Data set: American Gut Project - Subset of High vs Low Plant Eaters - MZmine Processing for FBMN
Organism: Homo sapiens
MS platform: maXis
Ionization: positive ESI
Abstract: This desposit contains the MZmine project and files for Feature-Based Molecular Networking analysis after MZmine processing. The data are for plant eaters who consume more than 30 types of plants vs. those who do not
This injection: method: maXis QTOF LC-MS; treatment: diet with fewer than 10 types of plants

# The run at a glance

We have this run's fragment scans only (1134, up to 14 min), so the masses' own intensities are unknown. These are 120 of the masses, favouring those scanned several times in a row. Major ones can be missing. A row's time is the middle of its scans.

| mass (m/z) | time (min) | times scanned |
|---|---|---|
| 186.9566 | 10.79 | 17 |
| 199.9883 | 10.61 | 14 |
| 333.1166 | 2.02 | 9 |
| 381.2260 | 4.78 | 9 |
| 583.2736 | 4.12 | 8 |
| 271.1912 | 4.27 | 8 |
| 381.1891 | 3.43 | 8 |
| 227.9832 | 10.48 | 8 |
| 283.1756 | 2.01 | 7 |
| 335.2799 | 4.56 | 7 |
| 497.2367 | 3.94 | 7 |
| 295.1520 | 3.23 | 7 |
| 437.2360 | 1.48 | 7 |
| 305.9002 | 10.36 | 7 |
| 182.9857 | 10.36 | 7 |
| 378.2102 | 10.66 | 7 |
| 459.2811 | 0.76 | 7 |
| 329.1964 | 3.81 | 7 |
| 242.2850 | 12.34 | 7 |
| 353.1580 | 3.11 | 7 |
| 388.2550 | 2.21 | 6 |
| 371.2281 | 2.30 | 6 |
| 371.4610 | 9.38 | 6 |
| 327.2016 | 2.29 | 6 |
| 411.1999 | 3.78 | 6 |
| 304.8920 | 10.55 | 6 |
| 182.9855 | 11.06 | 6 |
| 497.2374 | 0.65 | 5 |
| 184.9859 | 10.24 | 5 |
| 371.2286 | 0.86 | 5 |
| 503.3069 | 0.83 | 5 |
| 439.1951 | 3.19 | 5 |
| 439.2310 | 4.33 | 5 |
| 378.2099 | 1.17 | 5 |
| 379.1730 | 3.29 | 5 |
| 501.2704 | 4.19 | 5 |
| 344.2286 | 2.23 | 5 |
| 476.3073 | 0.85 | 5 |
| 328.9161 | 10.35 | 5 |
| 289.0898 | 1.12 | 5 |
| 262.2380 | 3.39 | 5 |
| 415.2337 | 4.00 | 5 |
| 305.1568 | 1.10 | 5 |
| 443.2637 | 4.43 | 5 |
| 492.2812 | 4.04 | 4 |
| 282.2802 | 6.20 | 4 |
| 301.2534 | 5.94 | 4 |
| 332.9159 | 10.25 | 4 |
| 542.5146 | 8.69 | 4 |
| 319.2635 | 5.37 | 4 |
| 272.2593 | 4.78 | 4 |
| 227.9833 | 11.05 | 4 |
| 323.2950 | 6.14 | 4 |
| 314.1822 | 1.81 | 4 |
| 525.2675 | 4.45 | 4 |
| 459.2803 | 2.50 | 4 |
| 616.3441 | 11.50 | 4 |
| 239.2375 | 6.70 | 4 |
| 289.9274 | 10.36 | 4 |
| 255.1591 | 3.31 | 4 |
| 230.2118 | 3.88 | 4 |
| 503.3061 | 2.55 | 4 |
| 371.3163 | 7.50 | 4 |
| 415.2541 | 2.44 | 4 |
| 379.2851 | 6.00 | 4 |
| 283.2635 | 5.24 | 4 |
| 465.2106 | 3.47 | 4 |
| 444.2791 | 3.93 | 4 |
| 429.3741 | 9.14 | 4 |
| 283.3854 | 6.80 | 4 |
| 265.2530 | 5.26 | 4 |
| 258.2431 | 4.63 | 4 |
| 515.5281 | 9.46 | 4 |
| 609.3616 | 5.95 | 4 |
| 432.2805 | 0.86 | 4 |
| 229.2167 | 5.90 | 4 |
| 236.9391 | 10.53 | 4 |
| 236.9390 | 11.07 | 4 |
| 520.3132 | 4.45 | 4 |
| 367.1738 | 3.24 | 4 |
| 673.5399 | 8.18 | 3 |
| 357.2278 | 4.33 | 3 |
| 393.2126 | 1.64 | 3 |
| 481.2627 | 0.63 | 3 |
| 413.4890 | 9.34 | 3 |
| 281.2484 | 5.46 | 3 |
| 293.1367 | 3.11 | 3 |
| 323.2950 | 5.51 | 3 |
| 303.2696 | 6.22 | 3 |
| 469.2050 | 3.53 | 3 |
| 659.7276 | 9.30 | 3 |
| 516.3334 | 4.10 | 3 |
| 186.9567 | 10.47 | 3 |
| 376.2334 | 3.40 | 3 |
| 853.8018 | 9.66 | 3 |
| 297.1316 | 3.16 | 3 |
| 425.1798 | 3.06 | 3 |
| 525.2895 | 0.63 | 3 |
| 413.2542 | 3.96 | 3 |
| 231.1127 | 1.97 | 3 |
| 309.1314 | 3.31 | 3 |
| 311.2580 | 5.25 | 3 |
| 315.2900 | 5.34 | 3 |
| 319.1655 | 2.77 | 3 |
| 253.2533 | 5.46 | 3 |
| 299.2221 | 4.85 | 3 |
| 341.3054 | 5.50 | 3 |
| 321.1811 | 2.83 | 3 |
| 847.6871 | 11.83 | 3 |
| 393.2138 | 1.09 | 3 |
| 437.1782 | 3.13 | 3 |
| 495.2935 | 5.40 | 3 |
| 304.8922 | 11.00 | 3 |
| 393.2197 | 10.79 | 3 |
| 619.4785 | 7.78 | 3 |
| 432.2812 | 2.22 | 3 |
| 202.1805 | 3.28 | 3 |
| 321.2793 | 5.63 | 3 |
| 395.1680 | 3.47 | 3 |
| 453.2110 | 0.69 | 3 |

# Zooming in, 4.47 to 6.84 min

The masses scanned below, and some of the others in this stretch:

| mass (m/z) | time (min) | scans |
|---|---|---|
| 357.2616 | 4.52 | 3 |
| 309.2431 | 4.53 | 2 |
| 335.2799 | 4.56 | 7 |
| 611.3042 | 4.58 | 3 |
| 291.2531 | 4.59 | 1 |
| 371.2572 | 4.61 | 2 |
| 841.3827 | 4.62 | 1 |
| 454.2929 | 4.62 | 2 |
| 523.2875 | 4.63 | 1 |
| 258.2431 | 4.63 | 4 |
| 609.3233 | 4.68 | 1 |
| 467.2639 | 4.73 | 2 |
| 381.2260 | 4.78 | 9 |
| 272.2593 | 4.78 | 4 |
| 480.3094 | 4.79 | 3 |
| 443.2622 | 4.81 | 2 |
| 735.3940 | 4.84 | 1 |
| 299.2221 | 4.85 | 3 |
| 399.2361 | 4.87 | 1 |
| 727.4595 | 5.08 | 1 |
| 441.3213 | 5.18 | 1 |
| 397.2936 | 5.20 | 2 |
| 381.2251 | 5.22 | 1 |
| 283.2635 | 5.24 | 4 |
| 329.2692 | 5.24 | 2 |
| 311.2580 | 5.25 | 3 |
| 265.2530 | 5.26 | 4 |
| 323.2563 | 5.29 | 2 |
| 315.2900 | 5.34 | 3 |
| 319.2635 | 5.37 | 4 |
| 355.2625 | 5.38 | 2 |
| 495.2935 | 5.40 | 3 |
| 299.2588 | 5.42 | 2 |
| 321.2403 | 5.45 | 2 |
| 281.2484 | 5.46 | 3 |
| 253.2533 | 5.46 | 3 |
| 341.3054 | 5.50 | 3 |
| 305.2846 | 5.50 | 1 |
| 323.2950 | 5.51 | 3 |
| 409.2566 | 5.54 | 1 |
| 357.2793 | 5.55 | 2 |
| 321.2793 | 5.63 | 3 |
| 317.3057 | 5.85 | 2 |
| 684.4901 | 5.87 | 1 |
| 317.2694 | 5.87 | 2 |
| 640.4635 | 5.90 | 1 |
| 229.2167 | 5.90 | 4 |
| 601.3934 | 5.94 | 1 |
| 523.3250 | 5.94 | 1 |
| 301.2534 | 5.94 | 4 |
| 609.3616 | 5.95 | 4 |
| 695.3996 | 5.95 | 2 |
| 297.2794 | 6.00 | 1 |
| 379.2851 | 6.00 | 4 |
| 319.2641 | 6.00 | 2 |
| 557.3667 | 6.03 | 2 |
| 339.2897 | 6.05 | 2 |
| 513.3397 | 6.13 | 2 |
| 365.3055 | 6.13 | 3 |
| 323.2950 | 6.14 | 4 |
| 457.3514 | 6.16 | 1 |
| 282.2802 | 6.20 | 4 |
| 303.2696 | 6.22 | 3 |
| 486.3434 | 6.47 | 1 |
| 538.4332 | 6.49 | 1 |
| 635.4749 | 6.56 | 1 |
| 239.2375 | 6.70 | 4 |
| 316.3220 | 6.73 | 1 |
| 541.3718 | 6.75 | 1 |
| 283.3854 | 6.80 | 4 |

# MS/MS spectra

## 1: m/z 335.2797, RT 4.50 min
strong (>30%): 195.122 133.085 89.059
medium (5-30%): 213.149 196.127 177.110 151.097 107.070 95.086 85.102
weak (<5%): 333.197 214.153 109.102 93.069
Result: [M+H]+ of C18H38O5; a weak lead is 2-[2-[2-(2-decoxyethoxy)ethoxy]ethoxy]ethanol, CCCCCCCCCCOCCOCCOCCOCCO or something close to it.
Peaks: 85.102 C6H13+ | 95.086 C7H11+ | 107.070 C4H11O3+ | 151.097 C6H15O4+ (loss of C12H24O) | 195.122 C8H19O5+ (loss of C10H20)

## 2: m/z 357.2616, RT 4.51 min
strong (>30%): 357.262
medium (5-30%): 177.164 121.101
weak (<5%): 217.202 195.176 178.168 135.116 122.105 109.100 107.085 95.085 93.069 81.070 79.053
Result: Appears at about the same time as scan 1, and the two masses fit one molecule, C18H38O5, as [M+H]+ there and [M+Na]+ here. So this ion is probably C18H38NaO5+.
Peaks: 81.070 C6H9+ | 93.069 C7H9+ | 95.085 C7H11+ | 107.085 C8H11+ | 109.100 C8H13+ | 121.101 C9H13+ | 135.116 C10H15+ | 177.164 C13H21+ | 357.262 C18H38NaO5+ (precursor)

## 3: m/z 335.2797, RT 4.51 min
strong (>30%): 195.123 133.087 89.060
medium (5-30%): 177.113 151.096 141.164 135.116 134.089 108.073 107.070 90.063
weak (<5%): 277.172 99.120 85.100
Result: Ion C18H39O5+, likely [M+H]+ of C18H38O5; structure open. This scan alone may not settle the call.
Ranked candidates for C18H38O5 [M+H]+: 2-[2-[2-(2-decoxyethoxy)ethoxy]ethoxy]ethanol, CCCCCCCCCCOCCOCCOCCOCCO 0.32 | 2-[2-[2-[2-(3-methylnonoxy)ethoxy]ethoxy]ethoxy]ethanol, CCCCCCC(C)CCOCCOCCOCCOCCO 0.05 | 2-[2-[2-[2-(4-methylnonoxy)ethoxy]ethoxy]ethoxy]ethanol, CCCCCC(C)CCCOCCOCCOCCOCCO 0.04 | 2-[2-[2-[2-(6-methylnonoxy)ethoxy]ethoxy]ethoxy]ethanol, CCCC(C)CCCCCOCCOCCOCCOCCO 0.04 | 2-[2-[2-[2-(7-methylnonoxy)ethoxy]ethoxy]ethoxy]ethanol, CCC(C)CCCCCCOCCOCCOCCOCCO 0.03 | other 0.52
Peaks: 107.070 C4H11O3+ | 135.116 C10H15+ | 141.164 C10H21+ (loss of C8H18O5) | 151.096 C6H15O4+ (loss of C12H24O) | 195.123 C8H19O5+ (loss of C10H20)

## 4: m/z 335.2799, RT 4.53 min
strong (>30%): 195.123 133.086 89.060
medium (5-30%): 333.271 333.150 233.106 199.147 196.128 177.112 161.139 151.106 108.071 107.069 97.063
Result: Ion C18H39O5+, likely [M+H]+ of C18H38O5; structure open. This scan alone may not settle the call.
Ranked candidates for C18H38O5 [M+H]+: 2-[2-[2-(2-decoxyethoxy)ethoxy]ethoxy]ethanol, CCCCCCCCCCOCCOCCOCCOCCO 0.32 | 2-[2-[2-[2-(3-methylnonoxy)ethoxy]ethoxy]ethoxy]ethanol, CCCCCCC(C)CCOCCOCCOCCOCCO 0.05 | 2-[2-[2-[2-(4-methylnonoxy)ethoxy]ethoxy]ethoxy]ethanol, CCCCCC(C)CCCOCCOCCOCCOCCO 0.04 | 2-[2-[2-[2-(6-methylnonoxy)ethoxy]ethoxy]ethoxy]ethanol, CCCC(C)CCCCCOCCOCCOCCOCCO 0.04 | 2-[2-[2-[2-(7-methylnonoxy)ethoxy]ethoxy]ethoxy]ethanol, CCC(C)CCCCCCOCCOCCOCCOCCO 0.03 | other 0.52
Peaks: 195.123 C8H19O5+ (loss of C10H20)

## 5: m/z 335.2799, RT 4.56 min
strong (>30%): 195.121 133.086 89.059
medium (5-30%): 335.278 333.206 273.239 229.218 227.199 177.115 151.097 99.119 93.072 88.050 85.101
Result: Ion C18H39O5+, likely [M+H]+ of C18H38O5; structure open. This scan alone may not settle the call.
Ranked candidates for C18H38O5 [M+H]+: 2-[2-[2-(2-decoxyethoxy)ethoxy]ethoxy]ethanol, CCCCCCCCCCOCCOCCOCCOCCO 0.32 | 2-[2-[2-[2-(3-methylnonoxy)ethoxy]ethoxy]ethoxy]ethanol, CCCCCCC(C)CCOCCOCCOCCOCCO 0.05 | 2-[2-[2-[2-(4-methylnonoxy)ethoxy]ethoxy]ethoxy]ethanol, CCCCCC(C)CCCOCCOCCOCCOCCO 0.04 | 2-[2-[2-[2-(6-methylnonoxy)ethoxy]ethoxy]ethoxy]ethanol, CCCC(C)CCCCCOCCOCCOCCOCCO 0.04 | 2-[2-[2-[2-(7-methylnonoxy)ethoxy]ethoxy]ethoxy]ethanol, CCC(C)CCCCCCOCCOCCOCCOCCO 0.03 | other 0.52
Peaks: 85.101 C6H13+ | 335.278 C18H39O5+ (precursor)

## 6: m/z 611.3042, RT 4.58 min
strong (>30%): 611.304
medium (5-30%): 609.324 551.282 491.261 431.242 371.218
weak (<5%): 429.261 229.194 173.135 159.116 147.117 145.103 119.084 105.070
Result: Ion formula probably C29H48NaO12+. This scan alone may not settle the call.
Peaks: 105.070 C8H9+ | 147.117 C11H15+ | 159.116 C12H15+ | 229.194 C17H25+ | 371.218 C21H32NaO4+ | 551.282 C27H44NaO10+ (loss of C2H4O2) | 611.304 C29H48NaO12+ (precursor)

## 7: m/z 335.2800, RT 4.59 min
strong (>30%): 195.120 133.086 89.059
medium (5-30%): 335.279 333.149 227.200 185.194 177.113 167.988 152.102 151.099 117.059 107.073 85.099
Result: Ion C18H39O5+, likely [M+H]+ of C18H38O5; structure open. This scan alone may not settle the call.
Ranked candidates for C18H38O5 [M+H]+: 2-[2-[2-(2-decoxyethoxy)ethoxy]ethoxy]ethanol, CCCCCCCCCCOCCOCCOCCOCCO 0.32 | 2-[2-[2-[2-(3-methylnonoxy)ethoxy]ethoxy]ethoxy]ethanol, CCCCCCC(C)CCOCCOCCOCCOCCO 0.05 | 2-[2-[2-[2-(4-methylnonoxy)ethoxy]ethoxy]ethoxy]ethanol, CCCCCC(C)CCCOCCOCCOCCOCCO 0.04 | 2-[2-[2-[2-(6-methylnonoxy)ethoxy]ethoxy]ethoxy]ethanol, CCCC(C)CCCCCOCCOCCOCCOCCO 0.04 | 2-[2-[2-[2-(7-methylnonoxy)ethoxy]ethoxy]ethoxy]ethanol, CCC(C)CCCCCCOCCOCCOCCOCCO 0.03 | other 0.52

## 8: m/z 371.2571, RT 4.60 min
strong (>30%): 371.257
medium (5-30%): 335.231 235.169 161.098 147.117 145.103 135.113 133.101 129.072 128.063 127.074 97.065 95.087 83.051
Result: Ion formula C24H35O3+; adduct and structure open.

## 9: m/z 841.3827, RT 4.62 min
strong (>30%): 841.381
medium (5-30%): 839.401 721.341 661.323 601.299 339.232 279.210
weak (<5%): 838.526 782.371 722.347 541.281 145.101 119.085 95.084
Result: Fragments with one fitting formula: 145.101 C11H13+, 119.085 C9H11+. No formula scored well. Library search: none.

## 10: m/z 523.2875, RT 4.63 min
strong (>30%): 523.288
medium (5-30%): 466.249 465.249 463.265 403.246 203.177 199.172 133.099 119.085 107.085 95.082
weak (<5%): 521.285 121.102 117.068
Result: Ion formula C26H44NaO9+; adduct and structure open.
Peaks: 107.085 C8H11+ | 119.085 C9H11+ | 121.102 C9H13+ | 463.265 C24H40NaO7+ (loss of C2H4O2)

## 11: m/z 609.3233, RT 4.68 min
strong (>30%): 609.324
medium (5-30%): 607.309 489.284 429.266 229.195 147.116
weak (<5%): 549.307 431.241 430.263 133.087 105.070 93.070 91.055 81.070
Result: Fragments with one fitting formula: 147.116 C11H15+, 105.070 C8H9+, 93.070 C7H9+, 91.055 C7H7+, 81.070 C6H9+. No formula scored well. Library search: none.

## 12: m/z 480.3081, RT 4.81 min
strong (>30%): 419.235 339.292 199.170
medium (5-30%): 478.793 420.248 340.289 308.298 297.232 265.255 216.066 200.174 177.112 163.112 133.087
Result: Lipid: LPE 18:1 (C23H46NO7P, [M+H]+). The chain is known only by its carbons and double bonds.
Peaks: 133.087 C6H13O3+ | 163.112 C11H15O+ | 177.112 C8H17O4+ | 199.170 C12H23O2+ | 420.248 C20H39NO6P+ (loss of C3H8O)

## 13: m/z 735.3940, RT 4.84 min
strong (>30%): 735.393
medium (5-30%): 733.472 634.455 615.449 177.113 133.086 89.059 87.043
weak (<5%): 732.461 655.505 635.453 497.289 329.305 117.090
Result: Fragments with one fitting formula: 89.059 C4H9O2+. No formula scored well. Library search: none.

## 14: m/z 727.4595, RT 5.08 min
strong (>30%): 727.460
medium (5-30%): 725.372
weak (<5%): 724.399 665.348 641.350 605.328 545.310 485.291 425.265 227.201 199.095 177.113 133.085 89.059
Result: Ion formula probably C37H68NaO12+.

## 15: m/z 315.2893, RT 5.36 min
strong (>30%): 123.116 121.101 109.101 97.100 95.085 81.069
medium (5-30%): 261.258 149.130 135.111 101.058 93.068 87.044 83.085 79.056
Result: Ion C19H39O3+, likely [M+H]+ of C19H38O3; structure open.
Peaks: 81.069 C6H9+ | 83.085 C6H11+ | 87.044 C4H7O2+ | 95.085 C7H11+ | 109.101 C8H13+ | 121.101 C9H13+ | 123.116 C9H15+ | 261.258 C19H33+ (loss of 3 H2O)

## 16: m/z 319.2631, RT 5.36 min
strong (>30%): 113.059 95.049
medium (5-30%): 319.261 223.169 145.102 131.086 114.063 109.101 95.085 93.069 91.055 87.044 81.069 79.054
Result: Ion formula C21H35O2+; adduct and structure open.
Peaks: 79.054 C6H7+ | 81.069 C6H9+ | 87.044 C4H7O2+ | 91.055 C7H7+ | 93.069 C7H9+ | 95.049 C6H7O+ | 95.085 C7H11+ | 109.101 C8H13+ | 113.059 C6H9O2+ | 131.086 C10H11+ (loss of C11H24O2) | 145.102 C11H13+ (loss of C10H22O2) | 223.169 C14H23O2+ (loss of C7H12) | 319.261 C21H35O2+ (precursor)

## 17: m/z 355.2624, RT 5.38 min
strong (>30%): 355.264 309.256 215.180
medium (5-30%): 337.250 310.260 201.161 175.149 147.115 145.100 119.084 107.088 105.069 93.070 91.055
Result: Ion formula C24H35O2+; adduct and structure open.
Peaks: 93.070 C7H9+ | 105.069 C8H9+ | 145.100 C11H13+ | 175.149 C13H19+ (loss of C11H16O2) | 215.180 C16H23+ (loss of C8H12O2) | 309.256 C23H33+ (loss of CH2O2) | 337.250 C24H33O+ (loss of H2O) | 355.264 C24H35O2+ (precursor)

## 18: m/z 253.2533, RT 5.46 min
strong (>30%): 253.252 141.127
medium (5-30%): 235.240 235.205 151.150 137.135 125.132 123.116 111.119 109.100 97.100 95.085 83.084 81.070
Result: Ion C17H33O+, likely [M+H]+ of C17H32O; structure open.
Peaks: 81.070 C6H9+ (loss of C11H24O) | 83.084 C6H11+ (loss of C11H22O) | 95.085 C7H11+ (loss of C10H22O) | 123.116 C9H15+ (loss of C8H18O) | 125.132 C9H17+ (loss of C8H16O) | 141.127 C9H17O+ (loss of C8H16) | 235.240 C17H31+ (loss of H2O) | 253.252 C17H33O+ (precursor)

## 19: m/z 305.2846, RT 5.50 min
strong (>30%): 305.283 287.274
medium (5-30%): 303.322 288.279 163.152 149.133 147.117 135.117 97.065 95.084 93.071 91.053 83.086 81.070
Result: Ion formula C21H37O+; adduct and structure open.

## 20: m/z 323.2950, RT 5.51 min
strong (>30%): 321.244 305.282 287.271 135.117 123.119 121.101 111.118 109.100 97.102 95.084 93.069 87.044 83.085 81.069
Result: Fragments with one fitting formula: 135.117 C10H15+, 121.101 C9H13+, 109.100 C8H13+, 93.069 C7H9+, 87.044 C4H7O2+, 83.085 C6H11+. No formula scored well. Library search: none.

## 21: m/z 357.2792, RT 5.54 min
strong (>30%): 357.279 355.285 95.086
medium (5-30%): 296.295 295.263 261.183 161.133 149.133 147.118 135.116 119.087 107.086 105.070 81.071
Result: Ion formula C24H37O2+; adduct and structure open.

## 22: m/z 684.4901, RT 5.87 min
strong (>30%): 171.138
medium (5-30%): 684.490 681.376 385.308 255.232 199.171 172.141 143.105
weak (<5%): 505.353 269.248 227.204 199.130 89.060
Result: Ion C34H70NO12+, likely [M+NH4]+ of C34H66O12; structure open. This scan alone may not settle the call.
Ranked candidates for C34H66O12 [M+NH4]+: CCCCCCCC(=O)OCCOCCOCCOCCOCCOCCOCCOCCOCCOC(=O)CCCCCCC 0.33 | CCCCC(CC)C(=O)OCCOCCOCCOCCOCCOCCOCCOCCOCCOC(=O)C(CC)CCCC 0.06 | CCCCCCCC(=O)OCCOCCOCCOCCOCCOCCOCCOCCOCCOC(=O)C(CC)CCCC 0.03 | other 0.58
Peaks: 89.060 C4H9O2+ | 171.138 C10H19O2+ | 255.232 C16H31O2+ | 269.248 C17H33O2+ | 684.490 C34H70NO12+ (precursor)

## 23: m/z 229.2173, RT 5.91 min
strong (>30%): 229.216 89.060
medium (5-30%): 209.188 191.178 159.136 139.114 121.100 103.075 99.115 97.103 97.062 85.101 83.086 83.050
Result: Ion C14H29O2+, likely [M+H]+ of C14H28O2; structure open. This scan alone may not settle the call.
Ranked candidates for C14H28O2 [M+H]+: Ethyl dodecanoate, CCCCCCCCCCCC(=O)OCC 0.06 | Myristic acid, CCCCCCCCCCCCCC(=O)O 0.06 | other 0.88
Peaks: 83.050 C5H7O+ | 83.086 C6H11+ (loss of C8H18O2) | 85.101 C6H13+ (loss of C8H16O2) | 103.075 C5H11O2+ (loss of C9H18) | 121.100 C9H13+ | 229.216 C14H29O2+ (precursor)

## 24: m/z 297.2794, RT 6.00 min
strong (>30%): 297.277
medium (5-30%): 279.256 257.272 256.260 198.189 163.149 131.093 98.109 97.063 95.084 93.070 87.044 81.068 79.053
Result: Ion formula probably C19H37O2+.

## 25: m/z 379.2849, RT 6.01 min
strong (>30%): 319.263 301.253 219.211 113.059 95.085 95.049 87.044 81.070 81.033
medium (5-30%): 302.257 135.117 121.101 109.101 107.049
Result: [M+H]+ of C23H38O4; a weak lead is Persenone A, CCCCCC=CCC=CCCCCCC=CC(=O)CC(O)COC(C)=O or something close to it.
Peaks: 81.033 C5H5O+ | 81.070 C6H9+ | 87.044 C4H7O2+ | 95.049 C6H7O+ | 95.085 C7H11+ | 107.049 C7H7O+ | 109.101 C8H13+ | 113.059 C6H9O2+ | 121.101 C9H13+ | 135.117 C10H15+ | 219.211 C16H27+ (loss of C7H12O4) | 301.253 C21H33O+ (loss of C2H6O3) | 319.263 C21H35O2+ (loss of C2H4O2)

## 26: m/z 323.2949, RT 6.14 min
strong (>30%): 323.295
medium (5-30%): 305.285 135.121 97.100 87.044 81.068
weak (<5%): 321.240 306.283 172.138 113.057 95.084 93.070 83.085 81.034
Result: Ion formula C21H39O2+; adduct and structure open.

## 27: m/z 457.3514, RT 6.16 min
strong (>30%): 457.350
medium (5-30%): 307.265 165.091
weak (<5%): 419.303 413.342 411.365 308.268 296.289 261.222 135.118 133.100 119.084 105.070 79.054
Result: Fragments with one fitting formula: 133.100 C10H13+, 105.070 C8H9+, 79.054 C6H7+. No formula scored well. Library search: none.

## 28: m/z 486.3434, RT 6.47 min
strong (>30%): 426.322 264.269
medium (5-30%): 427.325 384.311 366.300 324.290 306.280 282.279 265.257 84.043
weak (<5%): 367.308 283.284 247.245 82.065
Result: [M+H]+ of C26H47NO7; a weak lead is [(2S,3S,4R)-2-acetamido-3,4-diacetyloxyoctadecyl] acetate, CCCCCCCCCCCCCCC(OC(C)=O)C(OC(C)=O)C(COC(C)=O)NC(C)=O or something close to it.
Peaks: 84.043 C4H6NO+ | 264.269 C18H34N+ | 282.279 C18H36NO+ | 306.280 C20H36NO+ (loss of C6H12O6) | 324.290 C20H38NO2+ (loss of C6H10O5) | 366.300 C22H40NO3+ (loss of C4H8O4) | 384.311 C22H42NO4+ (loss of C4H6O3) | 426.322 C24H44NO5+ (loss of C2H4O2)

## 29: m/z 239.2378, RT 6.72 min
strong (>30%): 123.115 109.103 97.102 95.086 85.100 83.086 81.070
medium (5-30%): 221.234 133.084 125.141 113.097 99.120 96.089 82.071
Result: Formula candidates: C16H31O+ 0.55. Under C16H31O+: peaks explained: 113.097 C7H13O+, 95.086 C7H11+, 85.100 C6H13+, 83.086 C6H11+, 81.070 C6H9+. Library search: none.

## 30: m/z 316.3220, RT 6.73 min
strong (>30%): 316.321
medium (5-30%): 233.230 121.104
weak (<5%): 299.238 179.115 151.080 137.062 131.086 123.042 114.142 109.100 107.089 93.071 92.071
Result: Fragments with one fitting formula: 109.100 C8H13+. No formula scored well. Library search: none.

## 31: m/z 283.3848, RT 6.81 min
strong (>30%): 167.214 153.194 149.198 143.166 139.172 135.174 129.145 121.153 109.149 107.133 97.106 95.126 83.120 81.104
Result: No formula scored well. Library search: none.

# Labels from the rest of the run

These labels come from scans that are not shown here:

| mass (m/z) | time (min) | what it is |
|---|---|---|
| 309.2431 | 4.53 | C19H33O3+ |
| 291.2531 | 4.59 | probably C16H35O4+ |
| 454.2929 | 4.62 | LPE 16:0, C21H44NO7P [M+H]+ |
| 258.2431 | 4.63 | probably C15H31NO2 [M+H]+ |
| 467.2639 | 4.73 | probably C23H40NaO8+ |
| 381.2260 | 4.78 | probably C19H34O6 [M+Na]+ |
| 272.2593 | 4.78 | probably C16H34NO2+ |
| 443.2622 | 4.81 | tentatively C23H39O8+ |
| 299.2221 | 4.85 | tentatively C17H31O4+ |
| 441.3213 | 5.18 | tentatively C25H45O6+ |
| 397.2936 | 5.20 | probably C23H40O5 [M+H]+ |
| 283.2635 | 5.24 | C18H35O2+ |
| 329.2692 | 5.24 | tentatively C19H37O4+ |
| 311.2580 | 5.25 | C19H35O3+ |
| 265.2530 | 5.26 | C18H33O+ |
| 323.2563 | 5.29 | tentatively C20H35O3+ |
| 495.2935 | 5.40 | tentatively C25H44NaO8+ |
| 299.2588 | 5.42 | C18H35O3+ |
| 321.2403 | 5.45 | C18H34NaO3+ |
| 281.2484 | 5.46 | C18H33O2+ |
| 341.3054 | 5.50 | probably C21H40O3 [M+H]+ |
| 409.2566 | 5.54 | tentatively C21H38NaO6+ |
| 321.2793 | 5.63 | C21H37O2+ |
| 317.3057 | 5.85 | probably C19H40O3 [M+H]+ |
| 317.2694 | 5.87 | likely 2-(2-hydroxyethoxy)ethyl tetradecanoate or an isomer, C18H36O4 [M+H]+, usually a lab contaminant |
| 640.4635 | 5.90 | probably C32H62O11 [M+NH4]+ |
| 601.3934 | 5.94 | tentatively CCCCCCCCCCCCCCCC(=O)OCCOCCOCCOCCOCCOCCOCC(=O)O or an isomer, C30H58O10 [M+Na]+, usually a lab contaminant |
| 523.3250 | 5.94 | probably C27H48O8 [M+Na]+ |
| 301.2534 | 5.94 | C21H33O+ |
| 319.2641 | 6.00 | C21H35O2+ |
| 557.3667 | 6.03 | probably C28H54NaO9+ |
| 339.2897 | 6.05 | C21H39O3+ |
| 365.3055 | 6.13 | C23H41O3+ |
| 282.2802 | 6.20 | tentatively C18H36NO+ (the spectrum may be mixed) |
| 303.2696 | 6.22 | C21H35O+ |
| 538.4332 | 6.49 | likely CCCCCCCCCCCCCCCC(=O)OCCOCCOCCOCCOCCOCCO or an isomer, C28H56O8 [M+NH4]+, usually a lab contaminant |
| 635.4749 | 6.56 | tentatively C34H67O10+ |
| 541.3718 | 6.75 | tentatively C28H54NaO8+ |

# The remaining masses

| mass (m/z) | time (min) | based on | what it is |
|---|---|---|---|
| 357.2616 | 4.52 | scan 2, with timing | probably [M+Na]+ of the molecule that gives 335.2799 (C18H38O5), usually a lab contaminant |
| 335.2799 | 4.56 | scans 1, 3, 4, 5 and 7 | tentatively 2-[2-[2-(2-decoxyethoxy)ethoxy]ethoxy]ethanol or an isomer, C18H38O5 [M+H]+, usually a lab contaminant |
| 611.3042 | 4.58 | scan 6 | tentatively C29H48NaO12+ |
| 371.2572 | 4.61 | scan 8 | probably C24H35O3+ |
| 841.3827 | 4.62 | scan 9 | unknown |
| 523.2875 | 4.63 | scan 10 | C26H44NaO9+ |
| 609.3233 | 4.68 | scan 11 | unknown |
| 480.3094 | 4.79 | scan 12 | LPE 18:1, C23H46NO7P [M+H]+ |
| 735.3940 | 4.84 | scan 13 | unknown |
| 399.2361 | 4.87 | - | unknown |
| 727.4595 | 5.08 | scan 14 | tentatively C37H68NaO12+ |
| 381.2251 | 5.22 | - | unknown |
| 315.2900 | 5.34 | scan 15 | probably C19H38O3 [M+H]+ |
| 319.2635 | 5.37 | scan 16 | C21H35O2+ |
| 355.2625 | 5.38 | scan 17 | C24H35O2+ |
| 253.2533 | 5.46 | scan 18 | probably C17H32O [M+H]+ |
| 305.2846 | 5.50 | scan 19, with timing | probably [M+H-2H2O]+ of the molecule that gives 341.3054 (C21H40O3) |
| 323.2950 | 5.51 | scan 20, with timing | probably [M+H-H2O]+ of the molecule that gives 341.3054 (C21H40O3) |
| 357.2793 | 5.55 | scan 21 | probably C24H37O2+ |
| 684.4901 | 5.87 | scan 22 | probably C34H66O12 [M+NH4]+ |
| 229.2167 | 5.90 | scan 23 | probably C14H28O2 [M+H]+ |
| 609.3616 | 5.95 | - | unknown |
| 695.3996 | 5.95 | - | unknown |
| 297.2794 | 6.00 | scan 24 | tentatively C19H37O2+ |
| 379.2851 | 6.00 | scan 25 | tentatively Persenone A or an isomer, C23H38O4 [M+H]+ |
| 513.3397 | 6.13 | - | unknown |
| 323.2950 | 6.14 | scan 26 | probably C21H39O2+ |
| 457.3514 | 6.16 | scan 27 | unknown |
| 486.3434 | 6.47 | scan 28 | tentatively [(2S,3S,4R)-2-acetamido-3,4-diacetyloxyoctadecyl] acetate or an isomer, C26H47NO7 [M+H]+ |
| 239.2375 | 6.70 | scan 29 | unknown |
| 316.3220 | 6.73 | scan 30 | unknown |
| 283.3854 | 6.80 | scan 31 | unknown |

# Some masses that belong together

- At 4.56 min, 2 masses probably come from one molecule, tentatively 2-[2-[2-(2-decoxyethoxy)ethoxy]ethoxy]ethanol or an isomer (C18H38O5), usually a lab contaminant: 335.2799 [M+H]+ and 357.2616 [M+Na]+.
- At 5.50 min, 3 masses probably come from one molecule, C21H40O3: 341.3054 [M+H]+, 323.2950 [M+H-H2O]+ and 305.2846 [M+H-2H2O]+.